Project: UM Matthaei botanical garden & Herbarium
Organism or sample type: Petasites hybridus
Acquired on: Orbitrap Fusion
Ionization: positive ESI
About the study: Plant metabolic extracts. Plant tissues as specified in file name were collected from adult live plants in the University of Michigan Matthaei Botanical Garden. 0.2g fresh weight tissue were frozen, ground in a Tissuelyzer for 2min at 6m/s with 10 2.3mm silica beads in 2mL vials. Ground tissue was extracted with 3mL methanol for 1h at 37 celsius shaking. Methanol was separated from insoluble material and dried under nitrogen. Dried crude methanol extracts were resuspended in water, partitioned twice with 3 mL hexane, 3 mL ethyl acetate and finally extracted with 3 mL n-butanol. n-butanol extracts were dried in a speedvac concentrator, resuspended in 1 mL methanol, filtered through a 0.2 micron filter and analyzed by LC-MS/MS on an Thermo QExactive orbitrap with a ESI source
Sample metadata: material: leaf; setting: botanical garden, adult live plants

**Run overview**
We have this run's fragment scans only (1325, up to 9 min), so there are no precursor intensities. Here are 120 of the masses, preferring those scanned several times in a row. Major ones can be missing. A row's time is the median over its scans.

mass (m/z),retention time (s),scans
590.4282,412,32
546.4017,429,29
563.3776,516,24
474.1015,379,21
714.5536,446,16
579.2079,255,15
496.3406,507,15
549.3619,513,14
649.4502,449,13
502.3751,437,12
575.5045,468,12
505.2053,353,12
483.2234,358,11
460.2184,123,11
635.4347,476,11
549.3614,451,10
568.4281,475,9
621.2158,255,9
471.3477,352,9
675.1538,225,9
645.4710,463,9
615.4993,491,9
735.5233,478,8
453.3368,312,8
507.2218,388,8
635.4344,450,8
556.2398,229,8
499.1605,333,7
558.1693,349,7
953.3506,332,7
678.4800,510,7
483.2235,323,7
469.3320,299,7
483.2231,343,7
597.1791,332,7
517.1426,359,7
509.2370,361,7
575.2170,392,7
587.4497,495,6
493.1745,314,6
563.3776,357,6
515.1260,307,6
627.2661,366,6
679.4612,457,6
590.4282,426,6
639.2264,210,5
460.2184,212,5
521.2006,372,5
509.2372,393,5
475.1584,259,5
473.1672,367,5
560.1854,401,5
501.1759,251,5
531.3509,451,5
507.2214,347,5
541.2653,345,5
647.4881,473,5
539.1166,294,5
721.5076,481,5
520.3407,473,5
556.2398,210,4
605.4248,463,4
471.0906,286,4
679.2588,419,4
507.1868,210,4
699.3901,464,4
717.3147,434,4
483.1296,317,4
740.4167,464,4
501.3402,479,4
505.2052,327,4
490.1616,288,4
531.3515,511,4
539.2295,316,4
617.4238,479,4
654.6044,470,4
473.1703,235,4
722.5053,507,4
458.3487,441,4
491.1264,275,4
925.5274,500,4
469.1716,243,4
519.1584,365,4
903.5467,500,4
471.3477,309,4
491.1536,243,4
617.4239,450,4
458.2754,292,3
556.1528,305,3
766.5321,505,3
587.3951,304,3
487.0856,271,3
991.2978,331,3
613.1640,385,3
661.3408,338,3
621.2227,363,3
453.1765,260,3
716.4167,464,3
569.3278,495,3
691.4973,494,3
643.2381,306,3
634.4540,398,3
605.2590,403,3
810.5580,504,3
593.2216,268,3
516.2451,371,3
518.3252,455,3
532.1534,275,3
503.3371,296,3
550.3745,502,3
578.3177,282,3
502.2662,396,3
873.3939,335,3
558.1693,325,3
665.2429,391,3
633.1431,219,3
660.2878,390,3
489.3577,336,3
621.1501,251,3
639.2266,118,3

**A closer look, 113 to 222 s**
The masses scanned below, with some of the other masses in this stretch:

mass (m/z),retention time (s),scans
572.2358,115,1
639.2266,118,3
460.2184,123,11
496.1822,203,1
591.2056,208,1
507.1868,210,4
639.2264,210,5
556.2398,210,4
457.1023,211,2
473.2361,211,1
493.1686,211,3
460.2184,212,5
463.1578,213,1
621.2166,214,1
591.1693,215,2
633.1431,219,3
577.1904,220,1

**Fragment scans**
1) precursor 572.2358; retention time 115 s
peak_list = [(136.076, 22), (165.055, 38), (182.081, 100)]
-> Ion formula probably C26H38NO13+. A better scan would help confirm this. (p = 0.83).
Peak formulas, by exact mass: 182.081 = C9H12NO3+ | 165.055 = C9H9O3+

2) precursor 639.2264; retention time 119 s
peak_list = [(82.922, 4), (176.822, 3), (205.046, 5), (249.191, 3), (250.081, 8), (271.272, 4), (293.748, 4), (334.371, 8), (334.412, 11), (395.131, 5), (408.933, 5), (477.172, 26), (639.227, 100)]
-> The ion is C28H40NaO15+. A better scan would help confirm this.

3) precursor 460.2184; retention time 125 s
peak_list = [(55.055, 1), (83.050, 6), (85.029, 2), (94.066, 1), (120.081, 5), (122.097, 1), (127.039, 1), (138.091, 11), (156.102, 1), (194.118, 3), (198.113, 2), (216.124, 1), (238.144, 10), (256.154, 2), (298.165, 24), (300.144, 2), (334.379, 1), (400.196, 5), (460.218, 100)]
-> Ion C21H34NO10+, likely [M+H]+ of C21H33NO10; structure open. (p = 0.86).
Peak formulas, by exact mass: 460.218 = C21H34NO10+ precursor | 400.196 = C19H30NO8+ | 300.144 = C14H22NO6+ | 298.165 = C15H24NO5+ | 238.144 = C13H20NO3+ | 216.124 = C10H18NO4+ | 198.113 = C10H16NO3+ | 194.118 = C11H16NO2+ | 156.102 = C8H14NO2+ | 138.091 = C8H12NO+ | 127.039 = C6H7O3+ | 122.097 = C8H12N+ | 120.081 = C8H10N+ | 94.066 = C6H8N+ | 85.029 = C4H5O2+ | 83.050 = C5H7O+ | 55.055 = C4H7+

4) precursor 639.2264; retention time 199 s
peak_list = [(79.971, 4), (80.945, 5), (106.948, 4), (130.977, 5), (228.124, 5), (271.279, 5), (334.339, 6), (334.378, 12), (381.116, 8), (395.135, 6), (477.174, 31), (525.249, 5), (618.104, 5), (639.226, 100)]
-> Ion formula probably C28H40NaO15+.

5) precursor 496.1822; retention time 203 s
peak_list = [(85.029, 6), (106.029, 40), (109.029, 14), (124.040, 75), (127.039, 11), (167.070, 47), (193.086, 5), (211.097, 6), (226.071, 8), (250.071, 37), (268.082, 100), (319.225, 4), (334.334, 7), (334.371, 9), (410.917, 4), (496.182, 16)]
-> Ion C23H30NO11+, likely [M+H]+ of C23H29NO11; structure open. (p = 0.95).
Peak formulas, by exact mass: 496.182 = C23H30NO11+ precursor | 268.082 = C12H14NO6+ | 250.071 = C12H12NO5+ | 226.071 = C10H12NO5+ | 211.097 = C11H15O4+ | 193.086 = C11H13O3+ | 167.070 = C9H11O3+ | 127.039 = C6H7O3+ | 124.040 = C6H6NO2+ | 109.029 = C6H5O2+ | 106.029 = C6H4NO+ | 85.029 = C4H5O2+
Ranked candidates for C23H29NO11 [M+H]+: 13% COc1cc(CC(O)CO)cc(OC)c1OC1OC(COC(=O)c2cccnc2)C(O)C(O)C1O (in silico) | 87% not listed

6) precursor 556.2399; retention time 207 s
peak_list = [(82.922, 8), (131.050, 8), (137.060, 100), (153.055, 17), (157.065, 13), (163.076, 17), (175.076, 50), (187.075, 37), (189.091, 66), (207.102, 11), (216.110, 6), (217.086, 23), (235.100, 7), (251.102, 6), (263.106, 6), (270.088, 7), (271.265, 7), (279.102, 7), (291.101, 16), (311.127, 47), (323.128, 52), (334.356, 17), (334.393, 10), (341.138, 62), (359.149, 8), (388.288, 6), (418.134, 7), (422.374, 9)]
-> C26H34O12, [M+NH4]+, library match (level 2). SMILES COc1cc(C(O)C2COC(c3ccc(OC4OC(CO)C(O)C(O)C4O)c(OC)c3)C2CO)ccc1O Isomers are not excluded.
Peak formulas, by exact mass: 291.101 = C19H15O3+ | 279.102 = C18H15O3+ | 217.086 = C13H13O3+ | 207.102 = C12H15O3+ | 189.091 = C12H13O2+ | 187.075 = C12H11O2+ | 175.076 = C11H11O2+ | 163.076 = C10H11O2+ | 157.065 = C11H9O+ | 153.055 = C8H9O3+ | 137.060 = C8H9O2+

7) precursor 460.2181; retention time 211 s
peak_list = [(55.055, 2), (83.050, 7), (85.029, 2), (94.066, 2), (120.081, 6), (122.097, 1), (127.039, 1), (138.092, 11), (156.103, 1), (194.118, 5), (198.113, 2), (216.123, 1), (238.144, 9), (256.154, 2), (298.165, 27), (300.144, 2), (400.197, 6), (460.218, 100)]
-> Ion C21H34NO10+, likely [M+H]+ of C21H33NO10; structure open. (p = 0.86).
Peak formulas, by exact mass: 460.218 = C21H34NO10+ precursor | 400.197 = C19H30NO8+ | 300.144 = C14H22NO6+ | 298.165 = C15H24NO5+ | 256.154 = C13H22NO4+ | 238.144 = C13H20NO3+ | 216.123 = C10H18NO4+ | 198.113 = C10H16NO3+ | 194.118 = C11H16NO2+ | 156.103 = C8H14NO2+ | 138.092 = C8H12NO+ | 127.039 = C6H7O3+ | 122.097 = C8H12N+ | 120.081 = C8H10N+ | 94.066 = C6H8N+ | 85.029 = C4H5O2+ | 83.050 = C5H7O+ | 55.055 = C4H7+

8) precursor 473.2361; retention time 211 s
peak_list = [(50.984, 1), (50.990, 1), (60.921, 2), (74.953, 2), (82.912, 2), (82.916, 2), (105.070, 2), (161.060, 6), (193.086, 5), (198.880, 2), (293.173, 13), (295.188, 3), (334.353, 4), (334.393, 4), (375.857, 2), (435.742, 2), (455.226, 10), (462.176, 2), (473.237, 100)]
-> Ion formula probably C21H38NaO10+. (p = 0.61).
Peak formulas, by exact mass: 473.237 = C21H38NaO10+ precursor | 455.226 = C21H36NaO9+ | 295.188 = C15H28NaO4+ | 293.173 = C15H26NaO4+ | 193.086 = C11H13O3+ | 161.060 = C10H9O2+ | 105.070 = C8H9+ | 50.984 = CNaO+

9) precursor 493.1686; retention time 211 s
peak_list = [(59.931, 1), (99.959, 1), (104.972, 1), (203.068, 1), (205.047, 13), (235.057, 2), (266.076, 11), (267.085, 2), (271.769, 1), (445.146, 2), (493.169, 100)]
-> Ion C22H30NaO11+, likely [M+Na]+ of C22H30O11; structure open. (p = 0.96).
Peak formulas, by exact mass: 493.169 = C22H30NaO11+ precursor | 445.146 = C21H26NaO9+ | 267.085 = C11H16NaO6+ | 266.076 = C11H15NaO6+• | 235.057 = C10H12NaO5+ | 205.047 = C9H10NaO4+ | 203.068 = C10H12NaO3+
Ranked candidates for C22H30O11 [M+Na]+: 18% COc1cc(C(O)C(CO)Oc2c(OC)cc(C(O)C(O)CO)cc2OC)cc(OC)c1O (in silico) | 82% not listed

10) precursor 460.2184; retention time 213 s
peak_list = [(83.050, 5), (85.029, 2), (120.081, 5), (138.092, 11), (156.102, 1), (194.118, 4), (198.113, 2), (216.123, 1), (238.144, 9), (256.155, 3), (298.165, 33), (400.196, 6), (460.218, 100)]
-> Ion C21H34NO10+, likely [M+H]+ of C21H33NO10; structure open. (p = 0.86).
Peak formulas, by exact mass: 460.218 = C21H34NO10+ precursor | 400.196 = C19H30NO8+ | 298.165 = C15H24NO5+ | 256.155 = C13H22NO4+ | 238.144 = C13H20NO3+ | 216.123 = C10H18NO4+ | 198.113 = C10H16NO3+ | 194.118 = C11H16NO2+ | 156.102 = C8H14NO2+ | 138.092 = C8H12NO+ | 120.081 = C8H10N+ | 85.029 = C4H5O2+ | 83.050 = C5H7O+

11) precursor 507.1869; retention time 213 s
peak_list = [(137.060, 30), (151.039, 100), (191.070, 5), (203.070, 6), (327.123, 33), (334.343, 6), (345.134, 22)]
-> The ion is C25H31O11+. (p = 1.00).
Peak formulas, by exact mass: 345.134 = C19H21O6+ | 327.123 = C19H19O5+ | 203.070 = C12H11O3+ | 191.070 = C11H11O3+ | 151.039 = C8H7O3+ | 137.060 = C8H9O2+

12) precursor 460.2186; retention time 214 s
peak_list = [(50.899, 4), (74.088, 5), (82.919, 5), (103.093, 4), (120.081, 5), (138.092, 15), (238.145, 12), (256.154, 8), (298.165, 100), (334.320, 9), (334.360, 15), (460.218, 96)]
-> Ion formula probably C21H34NO10+. (p = 0.61).
Peak formulas, by exact mass: 460.218 = C21H34NO10+ precursor | 298.165 = C15H24NO5+ | 238.145 = C13H20NO3+ | 138.092 = C8H12NO+ | 120.081 = C8H10N+
Ranked candidates for C21H33NO10 [M+H]+: 16% CCN(CC)C(=O)C1OC1C(OC(C)=O)C(OC(C)=O)C1OC(C)(C)OCC1OC(C)=O | 84% not listed

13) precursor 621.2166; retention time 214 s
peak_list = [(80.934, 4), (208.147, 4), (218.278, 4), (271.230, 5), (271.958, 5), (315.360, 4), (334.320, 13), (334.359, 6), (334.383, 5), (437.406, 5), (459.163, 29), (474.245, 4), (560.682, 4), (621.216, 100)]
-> Ion formula probably C28H38NaO14+.

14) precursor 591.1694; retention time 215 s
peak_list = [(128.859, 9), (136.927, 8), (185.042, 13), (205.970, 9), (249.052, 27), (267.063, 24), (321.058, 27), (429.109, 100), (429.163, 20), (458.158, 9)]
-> The ion is C26H32NaO14+.

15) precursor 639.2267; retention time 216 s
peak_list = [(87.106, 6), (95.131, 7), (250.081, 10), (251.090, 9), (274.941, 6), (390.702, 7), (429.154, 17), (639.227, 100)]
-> Ion formula probably C28H40NaO15+. This ion alone may not settle the call. (p = 0.61).
Peak formulas, by exact mass: 639.227 = C28H40NaO15+ precursor | 429.154 = C21H26NaO8+ | 251.090 = C11H16NaO5+ | 250.081 = C11H15NaO5+•

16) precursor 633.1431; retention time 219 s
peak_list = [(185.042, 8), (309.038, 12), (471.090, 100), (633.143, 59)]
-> Likely kaempferol 3,7-di-O-glucoside, O=c1c(OC2OC(CO)C(O)C(O)C2O)c(-c2ccc(O)cc2)oc2cc(OC3OC(CO)C(O)C(O)C3O)cc(O)c12 or a close isomer (C27H30O16, [M+Na]+). (p = 0.76).
Peak formulas, by exact mass: 633.143 = C27H30NaO16+ precursor | 471.090 = C21H20NaO11+ | 309.038 = C15H10NaO6+ | 185.042 = C6H10NaO5+
Ranked candidates for C27H30O16 [M+Na]+: 15% kaempferol 3,7-di-O-glucoside, O=c1c(OC2OC(CO)C(O)C(O)C2O)c(-c2ccc(O)cc2)oc2cc(OC3OC(CO)C(O)C(O)C3O)cc(O)c12 | 10% Cyanidin-3,5-di-O-glucoside, [O-]c1cc(-c2[o+]c3cc(O)cc(OC4OC(CO)C(O)C(O)C4O)c3cc2OC2OC(CO)C(O)C(O)C2O)ccc1O | 75% not listed

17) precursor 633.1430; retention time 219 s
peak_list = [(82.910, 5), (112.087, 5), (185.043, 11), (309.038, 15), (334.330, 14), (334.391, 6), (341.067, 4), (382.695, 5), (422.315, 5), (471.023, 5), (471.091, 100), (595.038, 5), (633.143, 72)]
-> Tentatively Luteolin-7,3'-di-O-glucoside, O=c1cc(-c2ccc(O)c(OC3OC(CO)C(O)C(O)C3O)c2)oc2cc(OC3OC(CO)C(O)C(O)C3O)cc(O)c12 or a related isomer (C27H30O16, [M+Na]+). A better scan would help confirm this. (p = 0.67).
Peak formulas, by exact mass: 633.143 = C27H30NaO16+ precursor | 471.091 = C21H20NaO11+ | 341.067 = C18H13O7+ | 309.038 = C15H10NaO6+ | 185.043 = C6H10NaO5+

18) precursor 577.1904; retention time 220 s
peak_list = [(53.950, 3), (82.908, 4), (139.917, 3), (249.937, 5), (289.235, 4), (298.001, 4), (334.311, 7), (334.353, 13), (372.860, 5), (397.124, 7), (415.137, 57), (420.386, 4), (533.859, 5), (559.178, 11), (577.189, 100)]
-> The ion is C26H34NaO13+. (p = 0.93).
Peak formulas, by exact mass: 577.189 = C26H34NaO13+ precursor | 559.178 = C26H32NaO12+ | 415.137 = C20H24NaO8+

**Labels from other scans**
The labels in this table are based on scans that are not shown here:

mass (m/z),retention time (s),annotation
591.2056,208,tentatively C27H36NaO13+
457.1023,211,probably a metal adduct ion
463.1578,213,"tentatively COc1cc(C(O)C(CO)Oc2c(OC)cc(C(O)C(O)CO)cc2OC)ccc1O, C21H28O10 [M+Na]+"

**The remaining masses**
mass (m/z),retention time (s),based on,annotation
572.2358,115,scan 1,tentatively C26H38NO13+
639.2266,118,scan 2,probably C28H40NaO15+
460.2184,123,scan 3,probably C21H33NO10 [M+H]+
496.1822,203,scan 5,probably C23H29NO11 [M+H]+
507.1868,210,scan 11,C25H31O11+
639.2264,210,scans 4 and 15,tentatively C28H40NaO15+
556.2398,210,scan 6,"putatively COc1cc(C(O)C2COC(c3ccc(OC4OC(CO)C(O)C(O)C4O)c(OC)c3)C2CO)ccc1O or an isomer, C26H34O12 [M+NH4]+"
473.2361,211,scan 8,tentatively C21H38NaO10+
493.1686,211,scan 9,probably C22H30O11 [M+Na]+
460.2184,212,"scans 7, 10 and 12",probably C21H33NO10 [M+H]+
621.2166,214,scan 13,tentatively C28H38NaO14+
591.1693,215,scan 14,probably C26H32NaO14+
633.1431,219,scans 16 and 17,"likely kaempferol 3,7-di-O-glucoside or an isomer, C27H30O16 [M+Na]+"
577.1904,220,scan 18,C26H34NaO13+